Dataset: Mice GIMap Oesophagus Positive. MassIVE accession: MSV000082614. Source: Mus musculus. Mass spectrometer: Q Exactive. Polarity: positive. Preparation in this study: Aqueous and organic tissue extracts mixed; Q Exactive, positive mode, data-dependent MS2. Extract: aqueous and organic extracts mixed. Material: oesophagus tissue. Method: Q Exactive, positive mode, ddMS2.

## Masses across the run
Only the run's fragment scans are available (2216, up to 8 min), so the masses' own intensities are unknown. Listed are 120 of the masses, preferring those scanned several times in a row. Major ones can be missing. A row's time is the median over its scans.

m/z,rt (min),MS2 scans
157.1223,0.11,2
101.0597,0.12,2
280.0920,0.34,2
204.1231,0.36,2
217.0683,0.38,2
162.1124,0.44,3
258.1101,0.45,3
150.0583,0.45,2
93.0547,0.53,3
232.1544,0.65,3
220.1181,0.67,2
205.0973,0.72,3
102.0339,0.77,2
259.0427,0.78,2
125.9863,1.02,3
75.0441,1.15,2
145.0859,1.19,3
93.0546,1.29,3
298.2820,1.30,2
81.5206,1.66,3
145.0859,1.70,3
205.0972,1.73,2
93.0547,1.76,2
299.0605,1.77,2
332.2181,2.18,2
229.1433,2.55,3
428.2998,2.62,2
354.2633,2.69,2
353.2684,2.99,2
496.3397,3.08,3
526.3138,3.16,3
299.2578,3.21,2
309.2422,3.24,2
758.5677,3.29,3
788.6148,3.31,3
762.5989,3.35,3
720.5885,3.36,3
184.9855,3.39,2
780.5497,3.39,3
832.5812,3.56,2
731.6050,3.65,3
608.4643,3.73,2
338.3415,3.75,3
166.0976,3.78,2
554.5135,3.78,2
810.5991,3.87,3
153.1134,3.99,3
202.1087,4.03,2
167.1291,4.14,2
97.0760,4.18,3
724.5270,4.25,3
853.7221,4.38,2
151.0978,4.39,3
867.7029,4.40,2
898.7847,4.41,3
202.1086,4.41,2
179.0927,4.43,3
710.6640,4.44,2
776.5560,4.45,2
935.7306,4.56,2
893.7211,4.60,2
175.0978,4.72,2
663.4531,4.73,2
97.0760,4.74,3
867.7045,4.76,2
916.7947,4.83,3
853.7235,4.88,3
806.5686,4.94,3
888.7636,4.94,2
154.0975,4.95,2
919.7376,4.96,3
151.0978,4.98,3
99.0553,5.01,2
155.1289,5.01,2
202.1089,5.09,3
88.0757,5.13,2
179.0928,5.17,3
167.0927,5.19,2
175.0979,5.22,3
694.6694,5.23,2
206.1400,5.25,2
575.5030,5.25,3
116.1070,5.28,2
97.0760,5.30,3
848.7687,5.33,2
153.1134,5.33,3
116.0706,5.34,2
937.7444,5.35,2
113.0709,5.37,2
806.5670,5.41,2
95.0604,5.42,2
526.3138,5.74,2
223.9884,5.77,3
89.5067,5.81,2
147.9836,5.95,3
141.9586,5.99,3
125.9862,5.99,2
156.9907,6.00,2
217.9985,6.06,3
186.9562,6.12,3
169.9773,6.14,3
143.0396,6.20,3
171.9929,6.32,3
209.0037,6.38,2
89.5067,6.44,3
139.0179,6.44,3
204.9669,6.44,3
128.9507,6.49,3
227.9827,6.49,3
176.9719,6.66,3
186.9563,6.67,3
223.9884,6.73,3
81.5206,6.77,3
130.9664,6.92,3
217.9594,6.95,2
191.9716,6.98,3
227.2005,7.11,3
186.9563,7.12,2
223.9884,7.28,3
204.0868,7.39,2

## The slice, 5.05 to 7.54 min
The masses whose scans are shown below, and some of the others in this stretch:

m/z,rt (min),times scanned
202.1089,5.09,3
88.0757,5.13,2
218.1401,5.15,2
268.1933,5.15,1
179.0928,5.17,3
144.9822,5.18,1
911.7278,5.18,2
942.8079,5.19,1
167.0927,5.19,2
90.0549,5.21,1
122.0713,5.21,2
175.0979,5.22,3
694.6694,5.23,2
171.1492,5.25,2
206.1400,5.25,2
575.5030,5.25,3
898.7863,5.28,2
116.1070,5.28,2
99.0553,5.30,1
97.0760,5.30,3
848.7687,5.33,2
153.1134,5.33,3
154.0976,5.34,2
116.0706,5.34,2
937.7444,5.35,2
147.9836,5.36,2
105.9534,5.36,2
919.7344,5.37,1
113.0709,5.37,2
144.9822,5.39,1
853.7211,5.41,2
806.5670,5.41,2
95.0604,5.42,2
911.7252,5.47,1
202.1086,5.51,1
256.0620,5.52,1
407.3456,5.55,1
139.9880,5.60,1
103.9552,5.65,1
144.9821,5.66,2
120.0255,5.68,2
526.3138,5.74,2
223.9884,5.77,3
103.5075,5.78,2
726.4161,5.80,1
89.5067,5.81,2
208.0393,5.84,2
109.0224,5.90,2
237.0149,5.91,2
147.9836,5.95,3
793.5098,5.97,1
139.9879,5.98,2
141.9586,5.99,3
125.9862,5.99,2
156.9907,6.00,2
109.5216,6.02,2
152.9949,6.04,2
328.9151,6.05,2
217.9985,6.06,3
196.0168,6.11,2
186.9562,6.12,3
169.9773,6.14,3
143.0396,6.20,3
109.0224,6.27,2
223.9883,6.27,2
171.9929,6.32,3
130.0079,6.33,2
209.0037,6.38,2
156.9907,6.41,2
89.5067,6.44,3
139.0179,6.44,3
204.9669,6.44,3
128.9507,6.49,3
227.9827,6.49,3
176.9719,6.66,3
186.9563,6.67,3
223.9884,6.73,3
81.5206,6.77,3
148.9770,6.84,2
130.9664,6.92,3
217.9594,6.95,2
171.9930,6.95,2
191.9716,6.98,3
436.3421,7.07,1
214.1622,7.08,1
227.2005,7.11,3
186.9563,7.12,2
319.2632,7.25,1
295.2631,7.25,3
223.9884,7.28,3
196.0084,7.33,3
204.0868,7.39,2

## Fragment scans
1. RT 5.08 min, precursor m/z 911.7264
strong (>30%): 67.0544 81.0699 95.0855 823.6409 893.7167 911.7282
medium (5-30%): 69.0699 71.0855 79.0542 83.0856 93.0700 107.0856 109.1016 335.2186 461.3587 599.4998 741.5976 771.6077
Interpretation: Best ion formula, uncertain: C55H100NaO8+.
Peak assignments:
67.0544: C5H7+
69.0699: C5H9+
71.0855: C5H11+
79.0542: C6H7+
81.0699: C6H9+
83.0856: C6H11+
93.0700: C7H9+
95.0855: C7H11+
107.0856: C8H11+
109.1016: C8H13+
335.2186: C18H32NaO4+
461.3587: C27H50NaO4+
599.4998: C37H68NaO4+
741.5976: C45H82NaO6+
823.6409: C50H88NaO7+
911.7282: C55H100NaO8+ precursor

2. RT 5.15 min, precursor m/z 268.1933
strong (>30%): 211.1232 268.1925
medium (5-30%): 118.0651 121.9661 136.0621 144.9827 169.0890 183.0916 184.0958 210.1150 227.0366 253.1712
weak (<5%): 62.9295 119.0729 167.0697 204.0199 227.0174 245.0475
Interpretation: Not annotated.

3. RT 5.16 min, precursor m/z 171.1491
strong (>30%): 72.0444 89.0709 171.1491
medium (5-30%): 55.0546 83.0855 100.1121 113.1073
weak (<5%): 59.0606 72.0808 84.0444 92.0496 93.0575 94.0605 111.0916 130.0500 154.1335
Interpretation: Likely formula C9H18N2O ([M+H]+, ion C9H19N2O+). (p = 0.88).
Chance of each structure for C9H18N2O [M+H]+:
3-Cyclohexyl-1,1-dimethylurea, CN(C)C(=O)NC1CCCCC1 27%
not listed 73%
Peak assignments:
55.0546: C4H7+
72.0444: C3H6NO+
83.0855: C6H11+
89.0709: C3H9N2O+
100.1121: C6H14N+
113.1073: C6H13N2+
171.1491: C9H19N2O+ precursor

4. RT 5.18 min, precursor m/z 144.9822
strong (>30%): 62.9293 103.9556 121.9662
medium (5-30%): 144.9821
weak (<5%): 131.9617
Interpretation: Likely inorganic or metal-containing ion. (p = 0.80)

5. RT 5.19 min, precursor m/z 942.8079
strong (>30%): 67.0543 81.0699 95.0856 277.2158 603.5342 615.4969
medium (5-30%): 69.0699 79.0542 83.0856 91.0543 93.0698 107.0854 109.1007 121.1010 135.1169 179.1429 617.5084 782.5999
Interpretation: Best ion formula, uncertain: C59H108NO7+.
Peak assignments:
67.0543: C5H7+
69.0699: C5H9+
79.0542: C6H7+
81.0699: C6H9+
83.0856: C6H11+
91.0543: C7H7+
93.0698: C7H9+
95.0856: C7H11+
107.0854: C8H11+
109.1007: C8H13+
121.1010: C9H13+
135.1169: C10H15+
179.1429: C12H19O+
277.2158: C18H29O2+
603.5342: C39H71O4+
615.4969: C39H67O5+

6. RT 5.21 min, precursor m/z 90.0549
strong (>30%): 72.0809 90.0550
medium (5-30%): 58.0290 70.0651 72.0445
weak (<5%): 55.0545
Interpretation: Best ion formula, uncertain: C3H8NO2+.

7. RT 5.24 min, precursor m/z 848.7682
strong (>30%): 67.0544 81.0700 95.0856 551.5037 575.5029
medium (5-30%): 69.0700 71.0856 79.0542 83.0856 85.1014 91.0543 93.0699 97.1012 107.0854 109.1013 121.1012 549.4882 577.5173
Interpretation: Level 3: TG 50:2 | C53H98O6 | [M+NH4]+.
Peak assignments:
67.0544: C5H7+
69.0700: C5H9+
71.0856: C5H11+
79.0542: C6H7+
81.0700: C6H9+
83.0856: C6H11+
85.1014: C6H13+
91.0543: C7H7+
93.0699: C7H9+
95.0856: C7H11+
97.1012: C7H13+
107.0854: C8H11+
109.1013: C8H13+
121.1012: C9H13+
549.4882: C35H65O4+
551.5037: C35H67O4+
575.5029: C37H67O4+
577.5173: C37H69O4+

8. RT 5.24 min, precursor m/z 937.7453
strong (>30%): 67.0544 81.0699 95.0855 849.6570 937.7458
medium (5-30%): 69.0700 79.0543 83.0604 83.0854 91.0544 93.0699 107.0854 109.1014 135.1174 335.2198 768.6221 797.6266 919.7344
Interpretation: Best ion formula, uncertain: C57H102NaO8+. (p = 0.68).
Peak assignments:
67.0544: C5H7+
69.0700: C5H9+
79.0543: C6H7+
81.0699: C6H9+
83.0854: C6H11+
91.0544: C7H7+
93.0699: C7H9+
95.0855: C7H11+
107.0854: C8H11+
109.1014: C8H13+
135.1174: C10H15+
335.2198: C18H32NaO4+
768.6221: C47H85NaO6+•
849.6570: C52H90NaO7+
919.7344: C57H100NaO7+
937.7458: C57H102NaO8+ precursor

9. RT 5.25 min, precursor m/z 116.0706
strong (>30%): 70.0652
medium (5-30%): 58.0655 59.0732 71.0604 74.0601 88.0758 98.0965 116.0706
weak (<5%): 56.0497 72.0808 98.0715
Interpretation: [M+H]+ of C5H9NO2, probably Proline, O=C(O)C1CCCN1. (p = 0.80).
Chance of each structure for C5H9NO2 [M+H]+:
Proline, O=C(O)C1CCCN1 80%
not listed 20%
Peak assignments:
58.0655: C3H8N+
70.0652: C4H8N+ pyrrolinium (proline/pyrrolidine immonium)
74.0601: C3H8NO+
88.0758: C4H10NO+
116.0706: C5H10NO2+ precursor

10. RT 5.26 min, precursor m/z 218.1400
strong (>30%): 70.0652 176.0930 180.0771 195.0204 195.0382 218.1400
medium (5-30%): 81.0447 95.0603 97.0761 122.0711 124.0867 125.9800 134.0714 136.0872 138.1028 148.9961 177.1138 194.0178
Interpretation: Ion formula C11H16N5+; adduct and structure open. This scan alone may not settle the call. (p = 0.93).
Peak assignments:
70.0652: C4H8N+
81.0447: C4H5N2+
95.0603: C5H7N2+
97.0761: C5H9N2+
122.0711: C6H8N3+
124.0867: C6H10N3+
134.0714: C7H8N3+
136.0872: C7H10N3+
138.1028: C7H12N3+
176.0930: C8H10N5+
218.1400: C11H16N5+ precursor

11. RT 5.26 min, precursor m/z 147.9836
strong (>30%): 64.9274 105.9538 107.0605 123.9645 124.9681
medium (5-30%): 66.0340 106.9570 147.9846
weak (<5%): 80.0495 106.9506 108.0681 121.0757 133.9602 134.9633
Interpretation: Likely inorganic or metal-containing ion. (p = 0.80)

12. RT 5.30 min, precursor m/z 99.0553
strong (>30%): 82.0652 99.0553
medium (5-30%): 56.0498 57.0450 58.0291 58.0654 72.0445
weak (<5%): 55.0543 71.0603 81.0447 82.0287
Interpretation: Likely formula C4H6N2O ([M+H]+, ion C4H7N2O+).

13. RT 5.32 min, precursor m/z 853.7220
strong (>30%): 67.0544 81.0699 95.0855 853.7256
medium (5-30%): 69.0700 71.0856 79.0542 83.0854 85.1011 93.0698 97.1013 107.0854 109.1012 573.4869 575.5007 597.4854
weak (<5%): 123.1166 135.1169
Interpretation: Elutes with scan 7, and together they fit one molecule, C53H98O6, as [M+NH4]+ there and [M+Na]+ here. That would make the ion C53H98NaO6+.
Peak assignments:
67.0544: C5H7+
69.0700: C5H9+
71.0856: C5H11+
79.0542: C6H7+
81.0699: C6H9+
83.0854: C6H11+
85.1011: C6H13+
93.0698: C7H9+
95.0855: C7H11+
97.1013: C7H13+
107.0854: C8H11+
109.1012: C8H13+
123.1166: C9H15+
135.1169: C10H15+
575.5007: C35H68NaO4+
597.4854: C37H66NaO4+
853.7256: C53H98NaO6+ precursor

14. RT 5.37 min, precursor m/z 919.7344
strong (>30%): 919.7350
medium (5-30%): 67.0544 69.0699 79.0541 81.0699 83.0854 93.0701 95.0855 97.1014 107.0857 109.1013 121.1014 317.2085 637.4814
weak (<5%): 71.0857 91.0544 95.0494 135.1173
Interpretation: Best ion formula, uncertain: C57H100NaO7+.
Peak assignments:
67.0544: C5H7+
69.0699: C5H9+
71.0857: C5H11+
79.0541: C6H7+
81.0699: C6H9+
83.0854: C6H11+
91.0544: C7H7+
93.0701: C7H9+
95.0494: C6H7O+
95.0855: C7H11+
97.1014: C7H13+
107.0857: C8H11+
109.1013: C8H13+
121.1014: C9H13+
135.1173: C10H15+
317.2085: C18H30NaO3+
919.7350: C57H100NaO7+ precursor

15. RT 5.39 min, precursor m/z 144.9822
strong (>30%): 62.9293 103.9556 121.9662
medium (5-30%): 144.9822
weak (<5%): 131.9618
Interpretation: Likely inorganic or metal-containing ion. (p = 0.80)

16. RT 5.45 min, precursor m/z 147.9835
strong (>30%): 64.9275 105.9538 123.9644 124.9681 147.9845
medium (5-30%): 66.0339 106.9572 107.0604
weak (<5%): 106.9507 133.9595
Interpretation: Likely inorganic or metal-containing ion. (p = 0.80)

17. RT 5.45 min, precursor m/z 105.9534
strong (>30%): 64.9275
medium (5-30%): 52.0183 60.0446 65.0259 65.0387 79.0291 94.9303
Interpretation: No confident match or formula.

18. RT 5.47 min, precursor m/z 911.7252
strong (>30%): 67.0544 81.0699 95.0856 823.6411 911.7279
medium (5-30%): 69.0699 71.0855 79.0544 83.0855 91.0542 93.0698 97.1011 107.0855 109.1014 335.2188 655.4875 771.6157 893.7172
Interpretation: Best ion formula, uncertain: C55H100NaO8+.
Peak assignments:
67.0544: C5H7+
69.0699: C5H9+
71.0855: C5H11+
79.0544: C6H7+
81.0699: C6H9+
83.0855: C6H11+
91.0542: C7H7+
93.0698: C7H9+
95.0856: C7H11+
97.1011: C7H13+
107.0855: C8H11+
109.1014: C8H13+
335.2188: C18H32NaO4+
771.6157: C48H83O7+
823.6411: C50H88NaO7+
893.7172: C55H98NaO7+
911.7279: C55H100NaO8+ precursor

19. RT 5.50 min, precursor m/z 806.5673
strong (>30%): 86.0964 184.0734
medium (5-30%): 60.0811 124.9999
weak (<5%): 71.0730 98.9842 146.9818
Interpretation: [M+H]+ of PC 38:6, C46H80NO8P. (p = 0.99).
Peak assignments:
60.0811: C3H10N+
86.0964: C5H12N+
98.9842: H4O4P+
124.9999: C2H6O4P+
184.0734: C5H15NO4P+

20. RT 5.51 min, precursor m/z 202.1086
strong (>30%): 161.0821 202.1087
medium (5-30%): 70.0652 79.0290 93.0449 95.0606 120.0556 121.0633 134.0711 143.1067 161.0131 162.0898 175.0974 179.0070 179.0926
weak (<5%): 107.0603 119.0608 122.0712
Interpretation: Best ion formula, uncertain: C10H12N5+. (p = 0.76).
Peak assignments:
70.0652: C4H8N+
79.0290: C4H3N2+
93.0449: C5H5N2+
95.0606: C5H7N2+
107.0603: C6H7N2+
119.0608: C7H7N2+
120.0556: C6H6N3+
134.0711: C7H8N3+
161.0821: C8H9N4+
162.0898: C8H10N4+•
175.0974: C9H11N4+
202.1087: C10H12N5+ precursor

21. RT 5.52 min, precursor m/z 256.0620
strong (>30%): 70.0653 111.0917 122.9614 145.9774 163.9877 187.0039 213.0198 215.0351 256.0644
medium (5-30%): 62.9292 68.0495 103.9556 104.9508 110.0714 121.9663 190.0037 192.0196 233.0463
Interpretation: Likely iron adduct ion: FeC8H16N4O2+. (p = 0.88)

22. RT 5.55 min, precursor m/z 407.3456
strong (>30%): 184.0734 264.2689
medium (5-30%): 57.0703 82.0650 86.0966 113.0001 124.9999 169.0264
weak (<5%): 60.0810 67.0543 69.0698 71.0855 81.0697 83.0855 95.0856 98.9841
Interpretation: Low-mass fragments fit 86.0966 C5H12N+, 82.0650 C5H8N+, 57.0703 C4H9+.

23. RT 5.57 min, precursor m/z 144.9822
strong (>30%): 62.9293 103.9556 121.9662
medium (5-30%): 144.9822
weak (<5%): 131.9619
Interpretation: Likely inorganic or metal-containing ion. (p = 0.80)

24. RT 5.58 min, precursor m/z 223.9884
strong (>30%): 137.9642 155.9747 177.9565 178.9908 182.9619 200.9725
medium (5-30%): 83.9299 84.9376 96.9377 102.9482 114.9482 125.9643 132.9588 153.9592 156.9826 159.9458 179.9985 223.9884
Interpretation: Likely inorganic or metal-containing ion. (p = 0.80)

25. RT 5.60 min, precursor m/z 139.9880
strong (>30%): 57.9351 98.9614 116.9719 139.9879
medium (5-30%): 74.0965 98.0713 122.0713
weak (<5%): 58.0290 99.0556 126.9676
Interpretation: Likely nickel adduct ion: NiC4H6N2+. (p = 0.60)

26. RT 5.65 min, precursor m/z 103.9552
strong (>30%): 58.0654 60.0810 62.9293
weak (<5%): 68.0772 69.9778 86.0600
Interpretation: Unassigned.

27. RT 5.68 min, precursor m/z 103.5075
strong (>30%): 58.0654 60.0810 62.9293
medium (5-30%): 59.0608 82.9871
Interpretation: Unknown.

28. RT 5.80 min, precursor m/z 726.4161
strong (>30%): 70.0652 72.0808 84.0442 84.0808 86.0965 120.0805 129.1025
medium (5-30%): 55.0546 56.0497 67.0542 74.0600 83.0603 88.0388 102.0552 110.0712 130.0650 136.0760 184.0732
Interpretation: Low-mass fragments fit 136.0760 C8H10NO+, 130.0650 C9H8N+, 129.1025 C6H13N2O+, 120.0805 C8H10N+, 110.0712 C5H8N3+, 102.0552 C4H8NO2+, 88.0388 C3H6NO2+, 86.0965 C5H12N+, 84.0808 C5H10N+, 84.0442 C4H6NO+, 83.0603 C4H7N2+, 74.0600 C3H8NO+, 72.0808 C4H10N+, 70.0652 C4H8N+, 67.0542 C5H7+, 56.0497 C3H6N+, 55.0546 C4H7+.

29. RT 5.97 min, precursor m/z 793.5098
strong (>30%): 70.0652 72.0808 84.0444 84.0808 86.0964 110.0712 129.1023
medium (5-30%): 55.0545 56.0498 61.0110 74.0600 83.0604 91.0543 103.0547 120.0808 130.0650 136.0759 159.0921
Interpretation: Low-mass fragments fit 159.0921 C10H11N2+, 136.0759 C8H10NO+, 130.0650 C9H8N+, 129.1023 C6H13N2O+, 120.0808 C8H10N+, 110.0712 C5H8N3+, 103.0547 C8H7+, 91.0543 C7H7+, 86.0964 C5H12N+, 84.0808 C5H10N+, 84.0444 C4H6NO+, 83.0604 C4H7N2+, 74.0600 C3H8NO+, 72.0808 C4H10N+, 70.0652 C4H8N+, 56.0498 C3H6N+, 55.0545 C4H7+.

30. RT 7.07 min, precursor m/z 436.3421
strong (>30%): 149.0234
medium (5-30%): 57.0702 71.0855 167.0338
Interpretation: Likely formula C26H42O4 ([M+NH4]+, ion C26H46NO4+). (p = 0.93).
Chance of each structure for C26H42O4 [M+NH4]+:
Dinonyl phthalate, CCCCCCCCCOC(=O)c1ccccc1C(=O)OCCCCCCCCC 11%
Octyl decyl phthalate, CCCCCCCCCCOC(=O)c1ccccc1C(=O)OCCCCCCCC 5%
1-O-heptyl 2-O-undecyl benzene-1,2-dicarboxylate, CCCCCCCCCCCOC(=O)c1ccccc1C(=O)OCCCCCCC 4%
bis(2-ethylheptyl) benzene-1,2-dicarboxylate, CCCCCC(CC)COC(=O)c1ccccc1C(=O)OCC(CC)CCCCC 3%
not listed 77%
Peak assignments:
57.0702: C4H9+
71.0855: C5H11+
149.0234: C8H5O3+
167.0338: C8H7O4+

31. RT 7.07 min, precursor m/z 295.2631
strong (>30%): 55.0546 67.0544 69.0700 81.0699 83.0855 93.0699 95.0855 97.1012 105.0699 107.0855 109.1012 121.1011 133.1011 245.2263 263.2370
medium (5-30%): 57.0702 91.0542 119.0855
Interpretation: Tentatively the lipid FA 18:1;O methyl ester (C19H36O3, [M+H-H2O]+). (p = 0.66).
Peak assignments:
55.0546: C4H7+
57.0702: C4H9+
67.0544: C5H7+
69.0700: C5H9+
81.0699: C6H9+
83.0855: C6H11+
91.0542: C7H7+
93.0699: C7H9+
95.0855: C7H11+
97.1012: C7H13+
105.0699: C8H9+
107.0855: C8H11+
109.1012: C8H13+
119.0855: C9H11+
121.1011: C9H13+
133.1011: C10H13+
245.2263: C18H29+
263.2370: C18H31O+

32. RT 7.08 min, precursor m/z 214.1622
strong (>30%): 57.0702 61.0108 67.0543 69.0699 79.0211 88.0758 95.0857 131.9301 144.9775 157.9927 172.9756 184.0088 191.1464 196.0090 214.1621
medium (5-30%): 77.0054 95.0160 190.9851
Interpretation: Best ion formula, uncertain: C12H24NS+. The call may need more than this one scan. Much of the strong signal is not assigned to this ion.

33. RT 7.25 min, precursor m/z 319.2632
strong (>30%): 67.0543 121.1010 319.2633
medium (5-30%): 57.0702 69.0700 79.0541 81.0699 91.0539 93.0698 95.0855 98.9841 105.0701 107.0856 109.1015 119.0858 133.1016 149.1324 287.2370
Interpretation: Ion formula C21H35O2+; adduct and structure open. (p = 1.00).
Peak assignments:
57.0702: C4H9+
67.0543: C5H7+
69.0700: C5H9+
79.0541: C6H7+
81.0699: C6H9+
91.0539: C7H7+
93.0698: C7H9+
95.0855: C7H11+
105.0701: C8H9+
107.0856: C8H11+
109.1015: C8H13+
119.0858: C9H11+
121.1010: C9H13+
133.1016: C10H13+
149.1324: C11H17+
287.2370: C20H31O+
319.2633: C21H35O2+ precursor

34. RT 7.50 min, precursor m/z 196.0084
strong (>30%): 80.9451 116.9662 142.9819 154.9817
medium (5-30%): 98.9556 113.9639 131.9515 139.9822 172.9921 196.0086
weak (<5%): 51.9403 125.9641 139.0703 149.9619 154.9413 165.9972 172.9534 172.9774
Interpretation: Likely inorganic or metal-containing ion. (p = 0.80)

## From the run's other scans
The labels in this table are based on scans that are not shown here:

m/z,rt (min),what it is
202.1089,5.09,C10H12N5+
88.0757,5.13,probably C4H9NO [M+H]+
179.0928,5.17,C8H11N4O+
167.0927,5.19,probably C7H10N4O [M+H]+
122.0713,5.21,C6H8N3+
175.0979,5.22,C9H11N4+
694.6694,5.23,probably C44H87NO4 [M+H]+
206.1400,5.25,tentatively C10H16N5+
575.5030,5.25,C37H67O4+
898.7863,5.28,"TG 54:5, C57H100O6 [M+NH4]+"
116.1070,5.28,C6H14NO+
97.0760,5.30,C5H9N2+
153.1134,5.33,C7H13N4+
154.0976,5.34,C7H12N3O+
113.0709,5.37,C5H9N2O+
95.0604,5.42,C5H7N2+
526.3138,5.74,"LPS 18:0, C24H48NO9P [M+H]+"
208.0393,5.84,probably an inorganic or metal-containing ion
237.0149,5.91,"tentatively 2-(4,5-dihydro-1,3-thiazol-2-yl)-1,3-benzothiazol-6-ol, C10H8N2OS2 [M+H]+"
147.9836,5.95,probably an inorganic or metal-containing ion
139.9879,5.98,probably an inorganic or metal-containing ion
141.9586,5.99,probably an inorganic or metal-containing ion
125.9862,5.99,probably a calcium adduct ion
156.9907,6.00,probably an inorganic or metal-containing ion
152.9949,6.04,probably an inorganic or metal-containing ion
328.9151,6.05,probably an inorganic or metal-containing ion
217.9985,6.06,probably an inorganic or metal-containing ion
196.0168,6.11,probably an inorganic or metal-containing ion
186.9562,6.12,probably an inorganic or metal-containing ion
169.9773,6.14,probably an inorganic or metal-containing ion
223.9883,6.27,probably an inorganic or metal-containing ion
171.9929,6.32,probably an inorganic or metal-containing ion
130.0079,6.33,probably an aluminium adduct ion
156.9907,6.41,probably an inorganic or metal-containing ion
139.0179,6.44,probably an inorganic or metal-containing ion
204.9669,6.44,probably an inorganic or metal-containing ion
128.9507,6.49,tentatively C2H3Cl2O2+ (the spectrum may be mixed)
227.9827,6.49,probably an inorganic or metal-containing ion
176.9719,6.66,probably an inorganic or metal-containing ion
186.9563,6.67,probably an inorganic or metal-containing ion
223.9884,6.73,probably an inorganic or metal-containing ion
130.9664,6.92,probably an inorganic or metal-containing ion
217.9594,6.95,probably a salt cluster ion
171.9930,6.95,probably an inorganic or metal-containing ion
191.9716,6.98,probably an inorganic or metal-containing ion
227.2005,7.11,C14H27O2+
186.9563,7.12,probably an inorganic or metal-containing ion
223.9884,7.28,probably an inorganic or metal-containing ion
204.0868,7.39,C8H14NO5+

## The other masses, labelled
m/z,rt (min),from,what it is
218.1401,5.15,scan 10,probably C11H16N5+
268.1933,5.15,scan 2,unlabelled
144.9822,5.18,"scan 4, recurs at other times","probably an inorganic or metal-containing ion (perhaps background, or a peak's tail)"
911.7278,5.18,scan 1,tentatively C55H100NaO8+
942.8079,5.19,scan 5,tentatively C59H108NO7+
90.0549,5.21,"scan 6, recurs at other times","tentatively C3H8NO2+ (perhaps background, or a peak's tail)"
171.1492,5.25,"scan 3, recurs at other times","probably C9H18N2O [M+H]+ (perhaps background, or a peak's tail)"
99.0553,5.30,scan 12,probably C4H6N2O [M+H]+
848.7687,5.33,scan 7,"TG 50:2, C53H98O6 [M+NH4]+"
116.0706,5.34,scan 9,"likely Proline, C5H9NO2 [M+H]+"
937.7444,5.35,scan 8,tentatively C57H102NaO8+
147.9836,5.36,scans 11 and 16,probably an inorganic or metal-containing ion
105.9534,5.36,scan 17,unlabelled
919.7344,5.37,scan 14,tentatively C57H100NaO7+
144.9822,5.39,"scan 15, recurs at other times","probably an inorganic or metal-containing ion (perhaps background, or a peak's tail)"
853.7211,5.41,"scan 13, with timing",probably [M+Na]+ of the molecule that gives 848.7687 (TG 50:2)
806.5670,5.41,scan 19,"PC 38:6, C46H80NO8P [M+H]+"
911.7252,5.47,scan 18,tentatively C55H100NaO8+
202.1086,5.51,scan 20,tentatively C10H12N5+
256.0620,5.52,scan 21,probably an iron adduct ion
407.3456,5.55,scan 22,unlabelled
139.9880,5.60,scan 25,probably a nickel adduct ion
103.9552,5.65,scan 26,unlabelled
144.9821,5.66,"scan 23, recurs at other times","probably an inorganic or metal-containing ion (perhaps background, or a peak's tail)"
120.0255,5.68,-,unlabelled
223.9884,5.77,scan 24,probably an inorganic or metal-containing ion
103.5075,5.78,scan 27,unlabelled
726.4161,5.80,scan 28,unlabelled
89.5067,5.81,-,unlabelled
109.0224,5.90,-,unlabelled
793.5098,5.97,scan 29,unlabelled
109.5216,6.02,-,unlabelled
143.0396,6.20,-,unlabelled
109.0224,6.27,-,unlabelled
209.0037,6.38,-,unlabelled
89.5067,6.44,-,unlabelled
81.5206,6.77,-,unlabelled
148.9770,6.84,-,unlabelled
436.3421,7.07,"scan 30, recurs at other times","probably C26H42O4 [M+NH4]+ (perhaps background, or a peak's tail)"
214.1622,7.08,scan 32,tentatively C12H24NS+ (the spectrum may be mixed)
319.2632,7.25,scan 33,C21H35O2+
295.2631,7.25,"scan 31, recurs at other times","tentatively FA 18:1;O methyl ester, C19H36O3 [M+H-H2O]+ (perhaps background, or a peak's tail)"
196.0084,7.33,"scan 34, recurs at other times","probably an inorganic or metal-containing ion (perhaps background, or a peak's tail)"

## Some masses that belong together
- At 5.33 min, 2 masses probably come from one molecule, TG 50:2 (C53H98O6): 848.7687 [M+NH4]+ and 853.7211 [M+Na]+.